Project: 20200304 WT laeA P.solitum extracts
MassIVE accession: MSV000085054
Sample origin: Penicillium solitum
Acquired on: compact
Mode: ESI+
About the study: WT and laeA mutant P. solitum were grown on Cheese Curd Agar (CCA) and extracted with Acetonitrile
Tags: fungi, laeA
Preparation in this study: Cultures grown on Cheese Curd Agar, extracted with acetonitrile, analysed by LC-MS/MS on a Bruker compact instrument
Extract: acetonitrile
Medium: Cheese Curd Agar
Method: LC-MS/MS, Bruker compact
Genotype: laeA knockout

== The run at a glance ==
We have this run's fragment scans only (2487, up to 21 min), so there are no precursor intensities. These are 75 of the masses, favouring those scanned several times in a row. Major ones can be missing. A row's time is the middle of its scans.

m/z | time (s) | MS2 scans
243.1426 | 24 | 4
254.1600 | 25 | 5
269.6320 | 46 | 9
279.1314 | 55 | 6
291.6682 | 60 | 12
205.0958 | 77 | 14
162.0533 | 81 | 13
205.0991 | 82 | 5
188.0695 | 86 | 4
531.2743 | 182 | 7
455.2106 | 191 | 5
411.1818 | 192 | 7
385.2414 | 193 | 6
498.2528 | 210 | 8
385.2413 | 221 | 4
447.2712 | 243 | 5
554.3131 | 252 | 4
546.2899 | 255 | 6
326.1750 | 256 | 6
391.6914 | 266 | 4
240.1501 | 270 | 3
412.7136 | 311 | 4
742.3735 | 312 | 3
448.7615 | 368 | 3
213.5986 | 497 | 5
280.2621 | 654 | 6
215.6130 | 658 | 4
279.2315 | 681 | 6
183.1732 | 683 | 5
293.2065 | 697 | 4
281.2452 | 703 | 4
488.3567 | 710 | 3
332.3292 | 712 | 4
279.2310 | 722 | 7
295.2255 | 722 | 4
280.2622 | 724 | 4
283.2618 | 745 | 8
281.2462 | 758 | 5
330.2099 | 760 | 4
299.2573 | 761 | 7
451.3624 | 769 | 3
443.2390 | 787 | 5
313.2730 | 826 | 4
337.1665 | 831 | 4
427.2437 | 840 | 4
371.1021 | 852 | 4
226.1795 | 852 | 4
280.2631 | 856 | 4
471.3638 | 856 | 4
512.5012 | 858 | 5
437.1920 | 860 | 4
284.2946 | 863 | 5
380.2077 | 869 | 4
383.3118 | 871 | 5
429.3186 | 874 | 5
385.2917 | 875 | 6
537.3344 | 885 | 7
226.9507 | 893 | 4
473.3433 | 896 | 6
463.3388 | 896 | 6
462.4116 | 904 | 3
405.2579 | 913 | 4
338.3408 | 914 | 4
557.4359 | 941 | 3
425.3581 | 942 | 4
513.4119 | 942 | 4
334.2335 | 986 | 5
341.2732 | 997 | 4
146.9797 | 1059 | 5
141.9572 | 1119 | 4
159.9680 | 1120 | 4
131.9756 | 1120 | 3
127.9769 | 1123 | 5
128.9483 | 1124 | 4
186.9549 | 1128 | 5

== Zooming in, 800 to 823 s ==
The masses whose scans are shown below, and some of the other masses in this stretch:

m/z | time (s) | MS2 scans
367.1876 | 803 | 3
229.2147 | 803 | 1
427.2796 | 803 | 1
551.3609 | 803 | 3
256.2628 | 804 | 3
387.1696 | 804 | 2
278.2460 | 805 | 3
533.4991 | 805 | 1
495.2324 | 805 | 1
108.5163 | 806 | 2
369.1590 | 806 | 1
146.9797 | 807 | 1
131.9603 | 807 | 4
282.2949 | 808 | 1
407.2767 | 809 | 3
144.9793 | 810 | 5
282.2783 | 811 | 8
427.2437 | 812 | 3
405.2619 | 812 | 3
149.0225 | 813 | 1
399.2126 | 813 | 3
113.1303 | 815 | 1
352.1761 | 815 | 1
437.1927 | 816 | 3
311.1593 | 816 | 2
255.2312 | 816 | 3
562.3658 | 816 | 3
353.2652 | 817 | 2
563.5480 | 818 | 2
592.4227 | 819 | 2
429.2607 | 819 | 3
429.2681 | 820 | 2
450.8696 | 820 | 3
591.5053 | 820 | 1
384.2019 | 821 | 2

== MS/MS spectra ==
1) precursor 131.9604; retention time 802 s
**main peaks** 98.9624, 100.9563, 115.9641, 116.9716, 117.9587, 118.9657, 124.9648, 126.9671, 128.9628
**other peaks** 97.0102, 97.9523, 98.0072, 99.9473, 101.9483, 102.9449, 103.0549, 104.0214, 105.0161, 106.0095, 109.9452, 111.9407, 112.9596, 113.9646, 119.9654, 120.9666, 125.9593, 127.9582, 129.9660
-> Reads as inorganic or metal-containing ion. Confidence 0.80.

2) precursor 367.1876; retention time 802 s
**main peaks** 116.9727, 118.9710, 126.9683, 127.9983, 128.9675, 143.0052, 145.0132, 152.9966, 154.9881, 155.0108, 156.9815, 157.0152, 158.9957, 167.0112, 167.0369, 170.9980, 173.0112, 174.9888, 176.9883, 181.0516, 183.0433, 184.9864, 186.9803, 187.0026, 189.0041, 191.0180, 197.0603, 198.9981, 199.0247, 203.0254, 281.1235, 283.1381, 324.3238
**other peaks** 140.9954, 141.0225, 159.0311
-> Reads as metal adduct ion. Confidence 0.67.

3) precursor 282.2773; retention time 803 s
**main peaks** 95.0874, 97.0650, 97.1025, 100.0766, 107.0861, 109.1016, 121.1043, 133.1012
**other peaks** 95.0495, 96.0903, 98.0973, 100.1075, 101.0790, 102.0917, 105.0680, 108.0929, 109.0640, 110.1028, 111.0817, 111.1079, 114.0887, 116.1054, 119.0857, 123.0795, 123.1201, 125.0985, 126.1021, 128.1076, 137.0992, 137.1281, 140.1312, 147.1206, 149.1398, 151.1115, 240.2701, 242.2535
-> C18H36NO+; most likely C18H35NO as [M+H]+. No structure assigned. Confidence 0.72.
Peak assignments: 240.2701: C16H34N+ (loss of C2H2O) | 151.1115: C10H15O+ | 133.1012: C10H13+ | 128.1076: C7H14NO+ | 123.0795: C8H11O+ | 119.0857: C9H11+ | 116.1054: C6H14NO+ | 111.0817: C7H11O+ | 109.1016: C8H13+ | 109.0640: C7H9O+ | 107.0861: C8H11+ | 105.0680: C8H9+ | 102.0917: C5H12NO+ | 100.0766: C5H10NO+ | 98.0973: C6H12N+ | 97.1025: C7H13+ | 97.0650: C6H9O+ | 95.0874: C7H11+ | 95.0495: C6H7O+

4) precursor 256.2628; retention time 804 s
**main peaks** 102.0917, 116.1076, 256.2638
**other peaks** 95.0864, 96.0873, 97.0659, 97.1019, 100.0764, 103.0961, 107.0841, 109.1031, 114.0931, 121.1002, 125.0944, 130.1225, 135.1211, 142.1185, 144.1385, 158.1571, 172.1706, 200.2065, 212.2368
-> C16H34NO+; most likely C16H33NO as [M+H]+. No structure assigned. Confidence 0.97. Class: Fatty Acyls.
Peak assignments: 256.2638: C16H34NO+ (precursor) | 172.1706: C10H22NO+ (loss of C6H12) | 144.1385: C8H18NO+ | 130.1225: C7H16NO+ | 121.1002: C9H13+ | 116.1076: C6H14NO+ | 114.0931: C6H12NO+ | 109.1031: C8H13+ | 102.0917: C5H12NO+ | 100.0764: C5H10NO+ | 97.1019: C7H13+ | 97.0659: C6H9O+ | 95.0864: C7H11+
Candidates for C16H33NO [M+H]+, with the chance of each: Palmitamide, CCCCCCCCCCCCCCCC(N)=O 10% | N,N-dimethyltetradecanamide, CCCCCCCCCCCCCC(=O)N(C)C 5% | N-methylpentadecanamide, CCCCCCCCCCCCCCC(=O)NC 4% | none of these 81%

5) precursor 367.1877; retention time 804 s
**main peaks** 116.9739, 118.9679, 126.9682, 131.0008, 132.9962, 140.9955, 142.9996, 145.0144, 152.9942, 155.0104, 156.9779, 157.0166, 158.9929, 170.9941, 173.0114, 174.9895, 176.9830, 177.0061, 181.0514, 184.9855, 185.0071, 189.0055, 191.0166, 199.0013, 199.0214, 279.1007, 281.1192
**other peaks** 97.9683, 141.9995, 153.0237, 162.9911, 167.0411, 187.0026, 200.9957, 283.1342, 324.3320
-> Reads as metal adduct ion. Confidence 0.67.

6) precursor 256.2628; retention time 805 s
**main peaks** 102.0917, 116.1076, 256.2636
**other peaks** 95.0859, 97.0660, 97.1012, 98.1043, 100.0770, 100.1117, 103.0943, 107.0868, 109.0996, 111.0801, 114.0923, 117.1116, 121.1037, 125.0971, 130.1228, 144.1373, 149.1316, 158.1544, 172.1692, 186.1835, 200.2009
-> C16H34NO+; most likely C16H33NO as [M+H]+. No structure assigned. Confidence 0.98. Class: Fatty Acyls.
Peak assignments: 256.2636: C16H34NO+ (precursor) | 186.1835: C11H24NO+ (loss of C5H10) | 172.1692: C10H22NO+ (loss of C6H12) | 158.1544: C9H20NO+ (loss of C7H14) | 144.1373: C8H18NO+ | 130.1228: C7H16NO+ | 116.1076: C6H14NO+ | 107.0868: C8H11+ | 102.0917: C5H12NO+ | 100.0770: C5H10NO+ | 97.1012: C7H13+ | 97.0660: C6H9O+ | 95.0859: C7H11+
Candidates for C16H33NO [M+H]+, with the chance of each: Palmitamide, CCCCCCCCCCCCCCCC(N)=O 10% | N,N-dimethyltetradecanamide, CCCCCCCCCCCCCC(=O)N(C)C 5% | N-methylpentadecanamide, CCCCCCCCCCCCCCC(=O)NC 4% | none of these 81%

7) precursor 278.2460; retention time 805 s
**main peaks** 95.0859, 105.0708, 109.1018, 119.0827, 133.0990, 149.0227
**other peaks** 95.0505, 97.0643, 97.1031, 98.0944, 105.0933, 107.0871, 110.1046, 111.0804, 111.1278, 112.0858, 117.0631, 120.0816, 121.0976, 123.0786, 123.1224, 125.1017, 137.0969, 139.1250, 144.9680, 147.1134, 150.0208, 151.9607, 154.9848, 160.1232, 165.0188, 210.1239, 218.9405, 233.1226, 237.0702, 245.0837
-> Appears at about the same time as scan 4, and together they fit one molecule, C16H33NO, as [M+H]+ there and [M+Na]+ here. Tentatively the lipid FA 15:0 amide of methylamine (C16H33NO, [M+Na]+). This ion alone may not settle the call. Confidence 0.51.
Peak assignments: 111.0804: C7H11O+ | 109.1018: C8H13+ | 107.0871: C8H11+ | 95.0859: C7H11+

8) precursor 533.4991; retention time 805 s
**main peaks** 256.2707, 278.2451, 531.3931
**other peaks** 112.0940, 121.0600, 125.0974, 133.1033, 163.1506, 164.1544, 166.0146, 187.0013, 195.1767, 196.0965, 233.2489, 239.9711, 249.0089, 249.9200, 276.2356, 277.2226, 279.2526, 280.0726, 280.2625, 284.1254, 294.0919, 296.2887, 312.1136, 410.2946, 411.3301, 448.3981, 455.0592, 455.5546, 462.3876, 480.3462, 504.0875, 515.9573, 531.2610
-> Appears at about the same time as scan 7, and together they fit one molecule, C16H33NO, as [M+Na]+ there and [2M+Na]+ here. Tentatively the lipid FA 15:0 amide of methylamine (C16H33NO, [2M+Na]+). This ion alone may not settle the call. Confidence 0.51.
Peak assignments: 277.2226: C15H30N2NaO+ | 195.1767: C13H23O+

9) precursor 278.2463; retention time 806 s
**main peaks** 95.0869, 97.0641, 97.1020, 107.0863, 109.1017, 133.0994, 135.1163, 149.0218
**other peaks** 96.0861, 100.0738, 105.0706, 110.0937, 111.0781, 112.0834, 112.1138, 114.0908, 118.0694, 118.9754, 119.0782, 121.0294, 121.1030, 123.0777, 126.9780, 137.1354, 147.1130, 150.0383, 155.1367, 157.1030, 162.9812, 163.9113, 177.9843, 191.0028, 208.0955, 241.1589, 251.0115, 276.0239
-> Appears at about the same time as scan 4, and the two masses fit one molecule, C16H33NO, as [M+H]+ there and [M+Na]+ here. Tentatively the lipid FA 15:0 amide of methylamine (C16H33NO, [M+Na]+). This ion alone may not settle the call. Confidence 0.51.
Peak assignments: 123.0777: C6H12NaO+ | 121.1030: C9H13+ | 114.0908: C6H12NO+ | 112.1138: C7H14N+ | 111.0781: C5H12NaO+ | 110.0937: C5H13NNa+ | 109.1017: C8H13+ | 107.0863: C8H11+ | 100.0738: C5H10NO+ | 97.1020: C7H13+ | 95.0869: C7H11+

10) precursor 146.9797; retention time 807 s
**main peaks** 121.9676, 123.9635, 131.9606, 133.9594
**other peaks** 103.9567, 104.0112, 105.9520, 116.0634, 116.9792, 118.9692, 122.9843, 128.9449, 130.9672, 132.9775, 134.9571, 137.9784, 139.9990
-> Reads as inorganic or metal-containing ion. Confidence 0.80.

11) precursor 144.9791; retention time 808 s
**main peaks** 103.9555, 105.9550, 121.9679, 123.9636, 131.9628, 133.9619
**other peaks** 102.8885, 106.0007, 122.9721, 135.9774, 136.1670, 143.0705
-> Reads as inorganic or metal-containing ion. Confidence 0.80.

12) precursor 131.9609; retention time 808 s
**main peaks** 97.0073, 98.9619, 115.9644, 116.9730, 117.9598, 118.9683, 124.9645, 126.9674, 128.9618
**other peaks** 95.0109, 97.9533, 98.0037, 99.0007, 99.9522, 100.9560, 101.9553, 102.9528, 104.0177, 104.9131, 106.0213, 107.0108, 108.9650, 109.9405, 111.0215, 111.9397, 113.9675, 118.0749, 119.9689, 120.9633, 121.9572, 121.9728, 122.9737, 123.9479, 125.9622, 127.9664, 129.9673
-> Reads as inorganic or metal-containing ion. Confidence 0.80.

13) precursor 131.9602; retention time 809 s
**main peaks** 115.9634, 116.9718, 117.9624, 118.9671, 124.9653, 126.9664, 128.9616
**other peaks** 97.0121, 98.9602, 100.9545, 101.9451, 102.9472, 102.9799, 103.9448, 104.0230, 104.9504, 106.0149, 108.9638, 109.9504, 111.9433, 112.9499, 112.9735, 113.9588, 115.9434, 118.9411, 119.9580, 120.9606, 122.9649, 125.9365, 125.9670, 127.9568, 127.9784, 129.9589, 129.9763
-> Reads as inorganic or metal-containing ion. Confidence 0.80.

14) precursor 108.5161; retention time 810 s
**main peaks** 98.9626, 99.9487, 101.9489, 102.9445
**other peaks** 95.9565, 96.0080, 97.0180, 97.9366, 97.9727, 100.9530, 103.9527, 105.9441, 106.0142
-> Reads as inorganic or metal-containing ion. Confidence 0.80.

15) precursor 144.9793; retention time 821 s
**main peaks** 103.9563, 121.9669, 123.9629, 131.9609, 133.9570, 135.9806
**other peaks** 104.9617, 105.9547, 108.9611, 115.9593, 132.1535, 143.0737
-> Reads as inorganic or metal-containing ion. Confidence 0.80.

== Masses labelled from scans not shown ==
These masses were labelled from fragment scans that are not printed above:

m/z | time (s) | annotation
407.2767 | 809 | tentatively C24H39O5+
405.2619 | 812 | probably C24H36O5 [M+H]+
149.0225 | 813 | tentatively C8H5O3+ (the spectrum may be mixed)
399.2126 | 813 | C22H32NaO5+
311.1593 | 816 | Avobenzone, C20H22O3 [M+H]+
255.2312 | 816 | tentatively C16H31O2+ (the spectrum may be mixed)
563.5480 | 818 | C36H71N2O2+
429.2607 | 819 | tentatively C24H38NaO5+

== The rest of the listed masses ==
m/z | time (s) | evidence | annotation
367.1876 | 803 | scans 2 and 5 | probably a metal adduct ion
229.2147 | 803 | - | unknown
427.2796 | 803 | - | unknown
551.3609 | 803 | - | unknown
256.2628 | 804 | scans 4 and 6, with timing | probably [M+H]+ of the molecule that gives 278.2460 (tentatively FA 15:0 amide of methylamine)
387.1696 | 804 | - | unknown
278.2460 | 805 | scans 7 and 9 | tentatively FA 15:0 amide of methylamine, C16H33NO [M+Na]+
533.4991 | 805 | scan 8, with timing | probably [2M+Na]+ of the molecule that gives 278.2460 (tentatively FA 15:0 amide of methylamine)
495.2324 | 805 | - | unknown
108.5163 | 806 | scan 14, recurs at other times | probably an inorganic or metal-containing ion (perhaps background, or a peak's tail)
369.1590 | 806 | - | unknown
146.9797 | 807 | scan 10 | probably an inorganic or metal-containing ion
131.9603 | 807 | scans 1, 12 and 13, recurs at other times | probably an inorganic or metal-containing ion (perhaps background, or a peak's tail)
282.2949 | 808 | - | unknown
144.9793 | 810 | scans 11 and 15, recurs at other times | probably an inorganic or metal-containing ion (perhaps background, or a peak's tail)
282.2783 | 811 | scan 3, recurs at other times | probably C18H35NO [M+H]+ (perhaps background, or a peak's tail)
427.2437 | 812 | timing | probably [M+Na]+ of the molecule that gives 405.2619 (C24H36O5)
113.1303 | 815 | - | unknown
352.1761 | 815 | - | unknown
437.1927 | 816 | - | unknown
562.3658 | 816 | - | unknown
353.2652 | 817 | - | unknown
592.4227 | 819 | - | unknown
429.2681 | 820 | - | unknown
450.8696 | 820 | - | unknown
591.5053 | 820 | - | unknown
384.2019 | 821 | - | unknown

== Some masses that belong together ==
- At 805 s, 3 masses probably come from one molecule, tentatively FA 15:0 amide of methylamine (C16H33NO): 278.2460 [M+Na]+, 256.2628 [M+H]+ and 533.4991 [2M+Na]+.
- At 812 s, 2 masses probably come from one molecule, C24H36O5: 405.2619 [M+H]+ and 427.2437 [M+Na]+.